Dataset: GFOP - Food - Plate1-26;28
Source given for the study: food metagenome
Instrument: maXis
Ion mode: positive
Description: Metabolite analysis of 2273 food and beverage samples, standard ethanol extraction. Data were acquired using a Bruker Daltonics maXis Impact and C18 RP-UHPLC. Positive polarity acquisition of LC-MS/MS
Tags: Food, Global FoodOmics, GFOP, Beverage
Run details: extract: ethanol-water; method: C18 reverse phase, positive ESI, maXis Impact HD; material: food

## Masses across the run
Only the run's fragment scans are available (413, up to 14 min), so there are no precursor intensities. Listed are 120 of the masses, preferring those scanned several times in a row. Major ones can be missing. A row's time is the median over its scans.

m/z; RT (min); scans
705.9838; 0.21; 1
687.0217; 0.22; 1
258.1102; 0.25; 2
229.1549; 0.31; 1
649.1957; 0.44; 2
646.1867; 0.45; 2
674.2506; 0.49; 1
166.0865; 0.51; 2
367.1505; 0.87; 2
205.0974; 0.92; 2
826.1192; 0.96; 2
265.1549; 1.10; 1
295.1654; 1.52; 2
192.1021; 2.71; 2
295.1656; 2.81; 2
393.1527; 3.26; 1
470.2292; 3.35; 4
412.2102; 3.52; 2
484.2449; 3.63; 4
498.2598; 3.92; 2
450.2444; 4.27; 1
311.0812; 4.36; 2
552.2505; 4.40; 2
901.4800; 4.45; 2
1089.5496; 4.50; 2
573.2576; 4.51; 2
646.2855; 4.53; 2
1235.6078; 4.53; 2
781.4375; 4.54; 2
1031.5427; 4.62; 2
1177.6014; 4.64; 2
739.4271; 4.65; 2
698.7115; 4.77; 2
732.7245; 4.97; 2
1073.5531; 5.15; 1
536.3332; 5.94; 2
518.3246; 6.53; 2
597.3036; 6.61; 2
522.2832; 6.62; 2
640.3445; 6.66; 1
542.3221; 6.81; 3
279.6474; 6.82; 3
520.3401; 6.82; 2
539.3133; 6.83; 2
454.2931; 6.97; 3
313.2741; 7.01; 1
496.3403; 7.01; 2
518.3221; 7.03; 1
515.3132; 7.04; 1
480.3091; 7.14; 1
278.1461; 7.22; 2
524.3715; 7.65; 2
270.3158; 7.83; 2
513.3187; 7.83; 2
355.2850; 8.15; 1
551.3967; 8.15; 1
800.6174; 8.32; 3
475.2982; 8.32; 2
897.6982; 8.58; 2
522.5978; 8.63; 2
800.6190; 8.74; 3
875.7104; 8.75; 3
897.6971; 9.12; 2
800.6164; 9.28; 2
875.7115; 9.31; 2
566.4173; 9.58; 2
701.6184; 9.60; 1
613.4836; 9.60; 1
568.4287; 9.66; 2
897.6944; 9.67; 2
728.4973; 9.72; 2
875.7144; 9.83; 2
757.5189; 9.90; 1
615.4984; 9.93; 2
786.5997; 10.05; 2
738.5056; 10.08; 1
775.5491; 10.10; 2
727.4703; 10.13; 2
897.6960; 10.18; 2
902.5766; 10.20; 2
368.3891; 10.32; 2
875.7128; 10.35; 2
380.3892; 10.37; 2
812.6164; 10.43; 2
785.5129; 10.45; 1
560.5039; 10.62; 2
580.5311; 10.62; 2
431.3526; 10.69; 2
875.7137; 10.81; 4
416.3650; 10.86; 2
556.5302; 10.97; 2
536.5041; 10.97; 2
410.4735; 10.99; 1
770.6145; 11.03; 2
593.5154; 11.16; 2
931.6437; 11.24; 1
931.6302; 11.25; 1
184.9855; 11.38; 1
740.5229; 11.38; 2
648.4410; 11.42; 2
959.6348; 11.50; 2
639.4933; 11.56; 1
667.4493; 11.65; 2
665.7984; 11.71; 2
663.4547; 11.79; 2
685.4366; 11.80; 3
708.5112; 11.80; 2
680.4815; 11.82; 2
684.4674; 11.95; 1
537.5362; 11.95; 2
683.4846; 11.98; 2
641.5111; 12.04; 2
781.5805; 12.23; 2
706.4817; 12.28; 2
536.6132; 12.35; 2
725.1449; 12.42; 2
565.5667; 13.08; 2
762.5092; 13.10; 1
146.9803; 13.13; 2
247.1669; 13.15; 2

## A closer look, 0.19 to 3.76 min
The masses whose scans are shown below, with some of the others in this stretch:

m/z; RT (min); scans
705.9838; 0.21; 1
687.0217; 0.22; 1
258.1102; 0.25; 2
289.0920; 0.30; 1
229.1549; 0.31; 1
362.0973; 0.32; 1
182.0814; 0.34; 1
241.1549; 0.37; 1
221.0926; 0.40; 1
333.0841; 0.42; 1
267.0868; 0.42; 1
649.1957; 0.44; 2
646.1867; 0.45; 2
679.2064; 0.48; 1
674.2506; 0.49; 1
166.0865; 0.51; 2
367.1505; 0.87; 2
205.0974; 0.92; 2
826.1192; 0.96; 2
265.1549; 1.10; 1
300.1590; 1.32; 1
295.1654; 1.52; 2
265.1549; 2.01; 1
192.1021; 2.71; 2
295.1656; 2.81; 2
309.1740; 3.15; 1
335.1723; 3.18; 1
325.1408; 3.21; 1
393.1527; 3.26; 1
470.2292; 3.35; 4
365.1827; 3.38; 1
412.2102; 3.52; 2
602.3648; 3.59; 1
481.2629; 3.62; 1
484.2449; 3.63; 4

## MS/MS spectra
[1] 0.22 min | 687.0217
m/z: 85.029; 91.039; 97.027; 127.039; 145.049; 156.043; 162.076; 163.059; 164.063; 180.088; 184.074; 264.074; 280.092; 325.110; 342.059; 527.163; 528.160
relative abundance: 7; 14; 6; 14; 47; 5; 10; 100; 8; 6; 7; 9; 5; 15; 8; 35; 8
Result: Low-mass fragments fit 162.076 C6H12NO4+, 145.049 C6H9O4+, 127.039 C6H7O3+, 91.039 C3H7O3+, 85.029 C4H5O2+. No formula scored well. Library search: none.

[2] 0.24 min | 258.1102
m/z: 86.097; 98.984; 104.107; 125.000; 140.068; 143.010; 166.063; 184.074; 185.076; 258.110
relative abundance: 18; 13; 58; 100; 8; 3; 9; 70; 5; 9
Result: Level 2: Glycero-3-phosphocholine | C8H20NO6P | [M+H]+ | C[N+](C)(C)CCOP(=O)([O-])OCC(O)CO.
Annotated peaks:
86.097 C5H12N+
98.984 H4O4P+
104.107 C5H14NO+ choline
125.000 C2H6O4P+
166.063 C5H13NO3P+ (piece *P(=O)([O-])OCC[N+](C)(C)C)
184.074 C5H15NO4P+ phosphocholine head group
258.110 precursor

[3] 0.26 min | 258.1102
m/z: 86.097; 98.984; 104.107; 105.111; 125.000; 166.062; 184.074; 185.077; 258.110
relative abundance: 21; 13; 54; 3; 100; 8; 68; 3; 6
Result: [M+H]+ of Glycero-3-phosphocholine (C8H20NO6P); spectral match. C[N+](C)(C)CCOP(=O)([O-])OCC(O)CO.
Annotated peaks:
86.097 C5H12N+
98.984 H4O4P+
104.107 C5H14NO+ choline
125.000 C2H6O4P+
166.062 C5H13NO3P+ (piece *P(=O)([O-])OCC[N+](C)(C)C)
184.074 C5H15NO4P+ phosphocholine head group
258.110 precursor

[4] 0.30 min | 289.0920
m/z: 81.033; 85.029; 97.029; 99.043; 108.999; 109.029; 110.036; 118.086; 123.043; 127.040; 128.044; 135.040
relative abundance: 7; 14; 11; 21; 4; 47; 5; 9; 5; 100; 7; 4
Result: Ion formula C12H17O8+; adduct and structure open.
Annotated peaks:
81.033 C5H5O+
85.029 C4H5O2+
97.029 C5H5O2+
99.043 C5H7O2+
109.029 C6H5O2+
127.040 C6H7O3+

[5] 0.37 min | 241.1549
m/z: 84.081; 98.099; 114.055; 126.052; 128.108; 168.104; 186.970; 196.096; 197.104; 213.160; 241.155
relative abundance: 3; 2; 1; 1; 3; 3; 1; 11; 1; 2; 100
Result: Ion formula C12H21N2O3+; adduct and structure open. This scan alone may not settle the call.

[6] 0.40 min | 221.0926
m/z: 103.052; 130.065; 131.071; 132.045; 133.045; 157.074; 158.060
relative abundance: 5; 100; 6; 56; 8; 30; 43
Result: C11H13N2O3+; most likely C11H12N2O3 as [M+H]+. No structure assigned. Likely class: Indoles and derivatives.
Ranked candidates for C11H12N2O3 [M+H]+:
Oxindolylalanine, NC(CC1C(=O)Nc2ccccc21)C(=O)O 0.39
2-amino-3-(3-hydroxyindol-3-yl)propanoic acid, NC(CC1(O)C=Nc2ccccc21)C(=O)O 0.05
2-(3-amino-2-oxo-3,4-dihydro-1H-quinolin-4-yl)acetic acid, NC1C(=O)Nc2ccccc2C1CC(=O)O 0.04
NC1CC2(O)C(O)c3ccccc3N2C1=O (in silico) 0.03
none of these 0.49
Annotated peaks:
130.065 C9H8N+ (loss of C2H5NO3)
132.045 C8H6NO+ (loss of C3H7NO2)
158.060 C10H8NO+ (loss of CH5NO2)

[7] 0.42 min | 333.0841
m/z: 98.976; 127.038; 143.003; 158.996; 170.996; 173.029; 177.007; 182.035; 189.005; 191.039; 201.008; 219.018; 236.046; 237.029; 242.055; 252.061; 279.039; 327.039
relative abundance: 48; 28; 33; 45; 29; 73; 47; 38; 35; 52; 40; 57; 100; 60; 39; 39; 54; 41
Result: No formula scored well. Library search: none.

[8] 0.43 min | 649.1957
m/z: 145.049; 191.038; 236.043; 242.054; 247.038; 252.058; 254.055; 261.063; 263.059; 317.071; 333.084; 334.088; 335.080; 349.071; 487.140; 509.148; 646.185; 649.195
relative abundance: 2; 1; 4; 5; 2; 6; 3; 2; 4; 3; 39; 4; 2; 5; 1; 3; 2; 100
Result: Ion formula C25H38NaO18+; adduct and structure open.

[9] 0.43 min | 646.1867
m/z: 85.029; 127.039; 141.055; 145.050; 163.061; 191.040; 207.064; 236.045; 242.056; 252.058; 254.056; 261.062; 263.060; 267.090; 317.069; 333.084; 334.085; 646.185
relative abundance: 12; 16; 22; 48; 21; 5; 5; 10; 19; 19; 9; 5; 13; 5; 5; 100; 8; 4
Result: Low-mass fragments fit 145.050 C6H9O4+, 141.055 C7H9O3+, 127.039 C6H7O3+, 85.029 C4H5O2+. No formula scored well. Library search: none.

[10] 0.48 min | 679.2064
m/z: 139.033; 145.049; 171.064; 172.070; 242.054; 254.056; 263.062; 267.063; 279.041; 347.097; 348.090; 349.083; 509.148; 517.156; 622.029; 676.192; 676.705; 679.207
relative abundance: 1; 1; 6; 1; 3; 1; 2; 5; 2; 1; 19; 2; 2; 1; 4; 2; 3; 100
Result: C26H40NaO19+; most likely C26H40O19 as [M+Na]+. No structure assigned. This ion alone may not settle the call.
Annotated peaks:
242.054 C12H11NaO4+•
263.062 C6H15O11+
347.097 C14H19O10+
509.148 C18H30NaO15+
517.156 C22H29O14+
679.207 precursor

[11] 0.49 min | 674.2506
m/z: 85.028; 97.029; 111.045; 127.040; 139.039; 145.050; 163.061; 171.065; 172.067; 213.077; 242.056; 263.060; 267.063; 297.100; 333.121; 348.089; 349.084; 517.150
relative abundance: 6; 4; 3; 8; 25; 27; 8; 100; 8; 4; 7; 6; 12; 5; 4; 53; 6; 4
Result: Elutes with scan 10, and the two masses fit one molecule, C26H40O19, as [M+Na]+ there and [M+NH4]+ here. So this ion is probably C26H44NO19+.
Annotated peaks:
85.028 C4H5O2+
97.029 C5H5O2+
139.039 C7H7O3+
145.050 C6H9O4+
163.061 C6H11O5+
171.065 C8H11O4+

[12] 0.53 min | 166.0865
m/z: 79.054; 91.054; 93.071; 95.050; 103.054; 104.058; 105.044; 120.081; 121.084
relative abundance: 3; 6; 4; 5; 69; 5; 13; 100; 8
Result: Level 2: Phenylalanine | C9H11NO2 | [M+H]+ | NC(Cc1ccccc1)C(=O)O.
Annotated peaks:
79.054 C6H7+ (piece *c1ccccc1)
91.054 C7H7+ benzyl/tropylium
93.071 C7H9+ (piece *Cc1ccccc1)
103.054 C8H7+ (loss of CH5NO2)
120.081 C8H10N+ phenylalanine immonium

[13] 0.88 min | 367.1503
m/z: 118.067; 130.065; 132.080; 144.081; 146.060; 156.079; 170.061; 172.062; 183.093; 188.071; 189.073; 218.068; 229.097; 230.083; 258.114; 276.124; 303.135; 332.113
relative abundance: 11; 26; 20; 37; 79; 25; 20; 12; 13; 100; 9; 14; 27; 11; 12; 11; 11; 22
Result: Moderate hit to 1-beta-D-Glucopyranosyl-L-tryptophan, NC(Cc1cn(C2OC(CO)C(O)C(O)C2O)c2ccccc12)C(=O)O; C17H22N2O7 as [M+H]+. The formula is firmer than the structure.
Annotated peaks:
130.065 C9H8N+
132.080 C9H10N+
144.081 C10H10N+
146.060 C9H8NO+
170.061 C11H8NO+
172.062 C10H8N2O+•
188.071 C11H10NO2+
218.068 C11H10N2O3+•
229.097 C13H13N2O2+
276.124 C15H18NO4+ (loss of C2H5NO3)
303.135 C16H19N2O4+ (loss of CH2O2 + H2O)
332.113 C17H18NO6+ (loss of H2O + NH3)

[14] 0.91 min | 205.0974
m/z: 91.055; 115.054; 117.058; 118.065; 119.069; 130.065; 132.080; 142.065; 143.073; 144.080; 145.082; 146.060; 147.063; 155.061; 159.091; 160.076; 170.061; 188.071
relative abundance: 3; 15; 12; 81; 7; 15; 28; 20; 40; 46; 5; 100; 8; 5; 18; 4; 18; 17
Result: Level 2: Tryptophan | C11H12N2O2 | [M+H]+ | NC(Cc1c[nH]c2ccccc12)C(=O)O. (Indoles and derivatives).
Annotated peaks:
91.055 C7H7+
115.054 C9H7+ (loss of C2H6N2O2)
117.058 C8H7N+•
118.065 C8H8N+ (piece *c1c[nH]c2ccccc12)
130.065 C9H8N+ indolylmethyl (quinolinium)
132.080 C9H10N+ (piece *Cc1c[nH]c2ccccc12)
142.065 C10H8N+ (loss of CH5NO2)
143.073 C10H9N+•
144.080 C10H10N+ (loss of CH3NO2)
146.060 C9H8NO+ (loss of C2H5NO)
159.091 C10H11N2+ tryptophan immonium
170.061 C11H8NO+ (loss of H2O + NH3)
188.071 C11H10NO2+ (loss of NH3)

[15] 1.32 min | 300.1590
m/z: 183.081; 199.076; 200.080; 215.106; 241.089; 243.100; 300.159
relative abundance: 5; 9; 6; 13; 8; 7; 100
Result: Ion formula C18H22NO3+; adduct and structure open. Likely class: Morphinans.
Annotated peaks:
183.081 C13H11O+
199.076 C13H11O2+
215.106 C14H15O2+ (loss of C4H7NO)
300.159 precursor

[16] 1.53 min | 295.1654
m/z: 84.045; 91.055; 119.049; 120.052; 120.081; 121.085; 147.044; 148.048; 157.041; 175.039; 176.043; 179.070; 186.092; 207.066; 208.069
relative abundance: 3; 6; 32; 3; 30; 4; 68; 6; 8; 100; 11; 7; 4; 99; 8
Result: Ion formula C15H23N2O4+; adduct and structure open.
Annotated peaks:
91.055 C7H7+
119.049 C8H7O+
120.081 C8H10N+
147.044 C9H7O2+
157.041 C9H5N2O+
179.070 C10H11O3+
207.066 C11H11O4+ (loss of C4H12N2)

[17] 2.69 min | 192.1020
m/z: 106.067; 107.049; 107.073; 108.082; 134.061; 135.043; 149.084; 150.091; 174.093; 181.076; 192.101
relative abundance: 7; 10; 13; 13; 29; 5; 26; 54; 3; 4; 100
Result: Ion formula C11H14NO2+; adduct and structure open.
Annotated peaks:
107.049 C7H7O+ (loss of C4H7NO)
107.073 C7H9N+•
108.082 C7H10N+ (loss of C4H4O2)
134.061 C8H8NO+ (loss of C3H6O)
135.043 C8H7O2+ (loss of C3H7N)
149.084 C9H11NO+•
150.091 C9H12NO+ (loss of C2H2O)
192.101 precursor

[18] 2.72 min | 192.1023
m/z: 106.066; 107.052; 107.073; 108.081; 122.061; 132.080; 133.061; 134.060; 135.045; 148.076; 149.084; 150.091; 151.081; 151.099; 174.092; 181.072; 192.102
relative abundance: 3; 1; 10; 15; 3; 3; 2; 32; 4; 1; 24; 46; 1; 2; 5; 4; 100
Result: Ion formula C11H14NO2+; adduct and structure open. Likely class: Pyridines and derivatives.
Annotated peaks:
106.066 C7H8N+ (loss of C4H6O2)
107.073 C7H9N+•
108.081 C7H10N+ (loss of C4H4O2)
132.080 C9H10N+ (loss of C2H4O2)
134.060 C8H8NO+ (loss of C3H6O)
135.045 C8H7O2+ (loss of C3H7N)
149.084 C9H11NO+•
150.091 C9H12NO+ (loss of C2H2O)
174.092 C11H12NO+ (loss of H2O)
192.102 precursor

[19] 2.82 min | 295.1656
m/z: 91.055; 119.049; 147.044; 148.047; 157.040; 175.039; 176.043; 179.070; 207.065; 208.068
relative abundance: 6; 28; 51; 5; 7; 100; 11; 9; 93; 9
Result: Ion formula C15H23N2O4+; adduct and structure open.
Annotated peaks:
91.055 C7H7+
119.049 C8H7O+
147.044 C9H7O2+
157.040 C9H5N2O+
179.070 C10H11O3+
207.065 C11H11O4+ (loss of C4H12N2)

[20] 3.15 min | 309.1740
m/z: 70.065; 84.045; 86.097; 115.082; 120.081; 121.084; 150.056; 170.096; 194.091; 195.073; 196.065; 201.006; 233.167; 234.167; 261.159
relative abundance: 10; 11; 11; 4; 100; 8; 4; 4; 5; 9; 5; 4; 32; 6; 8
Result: Low-mass fragments fit 120.081 C8H10N+, 86.097 C5H12N+, 84.045 C4H6NO+, 70.065 C4H8N+. No formula scored well. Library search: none.

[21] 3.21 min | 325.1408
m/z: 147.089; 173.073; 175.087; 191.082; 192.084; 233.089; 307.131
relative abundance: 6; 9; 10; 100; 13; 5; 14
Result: [M+H]+ of C15H20N2O6, probably Quinoxalinedione + 2Methyl +, Cc1cc2[nH]c(=O)c(=O)n(CC(O)C(O)C(O)CO)c2cc1C. Likely class: Diazanaphthalenes.
Ranked candidates for C15H20N2O6 [M+H]+:
Quinoxalinedione + 2Methyl +, Cc1cc2[nH]c(=O)c(=O)n(CC(O)C(O)C(O)CO)c2cc1C 0.79
Cc1cc2[nH]c(=O)c(=O)[nH]c2c(CC(O)C(O)C(O)CO)c1C 0.05
none of these 0.16
Annotated peaks:
175.087 C10H11N2O+
191.082 C10H11N2O2+ (piece *n1c(=O)c(=O)[nH]c2cc(C)c(C)cc21)

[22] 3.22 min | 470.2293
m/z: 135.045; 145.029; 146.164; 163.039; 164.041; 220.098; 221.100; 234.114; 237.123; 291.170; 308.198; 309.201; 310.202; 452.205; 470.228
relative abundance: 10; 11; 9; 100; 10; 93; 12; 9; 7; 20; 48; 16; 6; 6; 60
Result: [M+H]+ of Di-caffeoyl-spermidine (C25H31N3O6); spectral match. O=C(C=Cc1ccc(O)c(O)c1)NCCCCNCCCNC(=O)C=Cc1ccc(O)c(O)c1.
Annotated peaks:
146.164 C7H20N3+
163.039 C9H7O3+ caffeoyl acylium
220.098 C12H14NO3+ (piece *CCCNC(=O)C=Cc1ccc(O)c(O)c1)
291.170 C16H23N2O3+
308.198 C16H26N3O3+
470.228 precursor

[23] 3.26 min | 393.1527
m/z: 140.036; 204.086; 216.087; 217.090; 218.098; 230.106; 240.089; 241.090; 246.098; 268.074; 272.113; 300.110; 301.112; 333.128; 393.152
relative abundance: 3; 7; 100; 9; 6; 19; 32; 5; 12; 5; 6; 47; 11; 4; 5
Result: [M+H]+ of C16H20N6O6; best candidate, uncertain: COC(=O)NC(C(=O)OC)C(O)Cc1c(C)nc2n(C)c3nc[nH]c3c(=O)n12.
Ranked candidates for C16H20N6O6 [M+H]+:
COC(=O)NC(C(=O)OC)C(O)Cc1c(C)nc2n(C)c3nc[nH]c3c(=O)n12 0.66
COC(=O)NC(CC(O)c1c(C)nc2n(C)c3nc[nH]c3c(=O)n12)C(=O)OC (in silico) 0.03
none of these 0.31
Annotated peaks:
204.086 C8H14NO5+
216.087 C9H14NO5+
240.089 C12H10N5O+
272.113 C12H18NO6+
300.110 C14H14N5O3+ (loss of C2H7NO3)
393.152 precursor

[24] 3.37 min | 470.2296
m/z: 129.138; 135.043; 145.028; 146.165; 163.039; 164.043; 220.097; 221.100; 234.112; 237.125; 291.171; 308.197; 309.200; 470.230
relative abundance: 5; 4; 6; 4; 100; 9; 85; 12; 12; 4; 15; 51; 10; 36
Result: Level 2: Di-caffeoyl-spermidine | C25H31N3O6 | [M+H]+ | O=C(C=Cc1ccc(O)c(O)c1)NCCCCNCCCNC(=O)C=Cc1ccc(O)c(O)c1.
Annotated peaks:
129.138 C7H17N2+
146.165 C7H20N3+
163.039 C9H7O3+ caffeoyl acylium
220.097 C12H14NO3+ (piece *CCCNC(=O)C=Cc1ccc(O)c(O)c1)
234.112 C13H16NO3+ (piece *CCCCNC(=O)C=Cc1ccc(O)c(O)c1)
291.171 C16H23N2O3+
308.197 C16H26N3O3+
470.230 precursor

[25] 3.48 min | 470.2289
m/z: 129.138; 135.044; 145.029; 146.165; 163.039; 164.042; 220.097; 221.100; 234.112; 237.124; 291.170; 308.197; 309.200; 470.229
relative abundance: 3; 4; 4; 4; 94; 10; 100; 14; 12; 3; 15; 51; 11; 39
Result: Tentatively NCCCN(CCCCNC(=O)C=Cc1ccc(O)c(O)c1)C(=O)C=Cc1ccc(O)c(O)c1 or a related isomer (C25H31N3O6, [M+H]+).
Annotated peaks:
135.044 C8H7O2+
145.029 C9H5O2+
146.165 C7H20N3+
163.039 C9H7O3+
220.097 C12H14NO3+
234.112 C13H16NO3+
291.170 C16H23N2O3+
308.197 C16H26N3O3+
470.229 precursor

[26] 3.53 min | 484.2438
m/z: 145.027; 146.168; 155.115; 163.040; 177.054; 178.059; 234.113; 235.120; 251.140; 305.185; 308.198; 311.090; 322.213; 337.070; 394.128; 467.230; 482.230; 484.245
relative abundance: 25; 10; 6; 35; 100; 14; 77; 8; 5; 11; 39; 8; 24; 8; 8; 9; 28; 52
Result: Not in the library, but it fragments like Di-feruloyl-spermidine (COc1cc(C=CC(=O)NCCCCNCCCNC(=O)C=Cc2ccc(O)c(OC)c2)ccc1O) offset by -14.0157 = -CH2. 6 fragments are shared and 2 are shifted. Likely C26H33N3O6, observed as [M+H]+. The scaffold is a hypothesis.
Annotated peaks:
163.040 C9H7O3+
177.054 C10H9O3+
234.113 C13H16NO3+
308.198 C16H26N3O3+
322.213 C17H28N3O3+
484.245 precursor

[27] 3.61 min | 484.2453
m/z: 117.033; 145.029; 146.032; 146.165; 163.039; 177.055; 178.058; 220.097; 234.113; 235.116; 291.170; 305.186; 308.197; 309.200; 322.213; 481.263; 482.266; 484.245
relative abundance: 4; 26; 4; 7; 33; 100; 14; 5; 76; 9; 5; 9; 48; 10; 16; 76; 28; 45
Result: Ion formula C26H34N3O6+; adduct and structure open.
Annotated peaks:
145.029 C9H5O2+
146.165 C7H20N3+
163.039 C9H7O3+
177.055 C10H9O3+
220.097 C12H14NO3+
234.113 C13H16NO3+
291.170 C16H23N2O3+
305.186 C17H25N2O3+
308.197 C16H26N3O3+
322.213 C17H28N3O3+
484.245 precursor

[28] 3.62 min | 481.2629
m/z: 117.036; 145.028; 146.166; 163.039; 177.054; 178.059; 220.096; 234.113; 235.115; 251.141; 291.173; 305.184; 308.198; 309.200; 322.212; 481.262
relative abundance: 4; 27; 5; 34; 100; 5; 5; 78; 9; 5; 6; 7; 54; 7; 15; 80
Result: [M+Na]+ of C20H42O11, probably decaethylene glycol, OCCOCCOCCOCCOCCOCCOCCOCCOCCOCCO. This ion alone may not settle the call.
Annotated peaks:
145.028 C9H5O2+
163.039 C9H7O3+
177.054 C10H9O3+
308.198 C18H28O4+•
481.262 precursor

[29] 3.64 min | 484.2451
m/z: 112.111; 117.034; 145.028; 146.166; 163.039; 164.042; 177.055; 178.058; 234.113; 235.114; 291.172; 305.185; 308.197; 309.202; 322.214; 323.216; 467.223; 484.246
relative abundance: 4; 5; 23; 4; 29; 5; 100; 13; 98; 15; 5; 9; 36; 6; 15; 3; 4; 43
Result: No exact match. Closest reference: Di-feruloyl-spermidine, COc1cc(C=CC(=O)NCCCCNCCCNC(=O)C=Cc2ccc(O)c(OC)c2)ccc1O ([M+H]+ 498.2599), shifted by -14.0157 (-CH2). (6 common, 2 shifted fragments) So [M+H]+ of C26H33N3O6. Suggests one CH2 fewer (demethylated form or lower homolog). The formula is firmer than the structure.
Annotated peaks:
145.028 C9H5O2+
146.166 C7H20N3+
163.039 C9H7O3+
177.055 C10H9O3+
234.113 C13H16NO3+
305.185 C17H25N2O3+
308.197 C16H26N3O3+
484.246 precursor

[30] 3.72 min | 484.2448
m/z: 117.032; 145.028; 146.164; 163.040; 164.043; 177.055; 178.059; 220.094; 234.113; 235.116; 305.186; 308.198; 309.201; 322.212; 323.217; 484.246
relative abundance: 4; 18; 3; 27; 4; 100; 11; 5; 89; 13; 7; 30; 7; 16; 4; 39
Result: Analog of Di-feruloyl-spermidine (COc1cc(C=CC(=O)NCCCCNCCCNC(=O)C=Cc2ccc(O)c(OC)c2)ccc1O); mass difference -14.0157, -CH2. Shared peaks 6, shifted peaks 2. So [M+H]+ of C26H33N3O6. Suggests one CH2 fewer (demethylated form or lower homolog). Treat the relationship as a lead only.
Annotated peaks:
145.028 C9H5O2+
163.040 C9H7O3+
177.055 C10H9O3+
234.113 C13H16NO3+
305.186 C17H25N2O3+
308.198 C16H26N3O3+
322.212 C17H28N3O3+
484.246 precursor

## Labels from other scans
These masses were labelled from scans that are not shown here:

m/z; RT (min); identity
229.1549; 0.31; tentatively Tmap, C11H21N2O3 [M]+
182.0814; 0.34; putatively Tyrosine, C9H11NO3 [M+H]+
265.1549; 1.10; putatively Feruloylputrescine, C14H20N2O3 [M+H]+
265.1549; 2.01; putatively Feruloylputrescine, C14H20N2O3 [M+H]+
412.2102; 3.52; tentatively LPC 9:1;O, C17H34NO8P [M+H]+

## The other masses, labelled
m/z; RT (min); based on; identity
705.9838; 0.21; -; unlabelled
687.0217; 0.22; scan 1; unlabelled
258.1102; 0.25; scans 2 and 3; putatively Glycero-3-phosphocholine, C8H20NO6P [M+H]+
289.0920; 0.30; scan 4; C12H17O8+
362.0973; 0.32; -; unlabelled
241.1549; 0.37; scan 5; probably C12H21N2O3+
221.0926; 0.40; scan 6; probably C11H12N2O3 [M+H]+
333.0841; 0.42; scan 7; unlabelled
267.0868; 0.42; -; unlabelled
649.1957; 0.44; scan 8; probably C25H38NaO18+
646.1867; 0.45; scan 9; unlabelled
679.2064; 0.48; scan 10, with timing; probably [M+Na]+ of the molecule that gives 674.2506 (C26H40O19)
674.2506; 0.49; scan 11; probably C26H40O19 [M+NH4]+
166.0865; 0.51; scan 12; putatively Phenylalanine, C9H11NO2 [M+H]+
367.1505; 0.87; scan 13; tentatively 1-beta-D-Glucopyranosyl-L-tryptophan or an isomer, C17H22N2O7 [M+H]+
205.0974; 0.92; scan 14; putatively Tryptophan, C11H12N2O2 [M+H]+
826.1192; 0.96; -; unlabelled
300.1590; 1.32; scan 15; C18H22NO3+
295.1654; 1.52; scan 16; C15H23N2O4+
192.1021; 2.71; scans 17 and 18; C11H14NO2+
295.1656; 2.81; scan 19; C15H23N2O4+
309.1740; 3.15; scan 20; unlabelled
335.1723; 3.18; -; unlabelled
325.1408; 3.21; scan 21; likely Quinoxalinedione + 2Methyl +, C15H20N2O6 [M+H]+
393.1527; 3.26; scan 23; tentatively COC(=O)NC(C(=O)OC)C(O)Cc1c(C)nc2n(C)c3nc[nH]c3c(=O)n12, C16H20N6O6 [M+H]+
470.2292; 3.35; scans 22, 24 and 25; putatively Di-caffeoyl-spermidine, C25H31N3O6 [M+H]+
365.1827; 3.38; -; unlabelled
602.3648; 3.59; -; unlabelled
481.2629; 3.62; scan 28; likely decaethylene glycol, C20H42O11 [M+Na]+, usually a lab contaminant
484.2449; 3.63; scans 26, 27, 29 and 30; probably C26H33N3O6 [M+H]+

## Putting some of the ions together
- At 0.49 min, 2 masses probably come from one molecule, C26H40O19: 674.2506 [M+NH4]+ and 679.2064 [M+Na]+.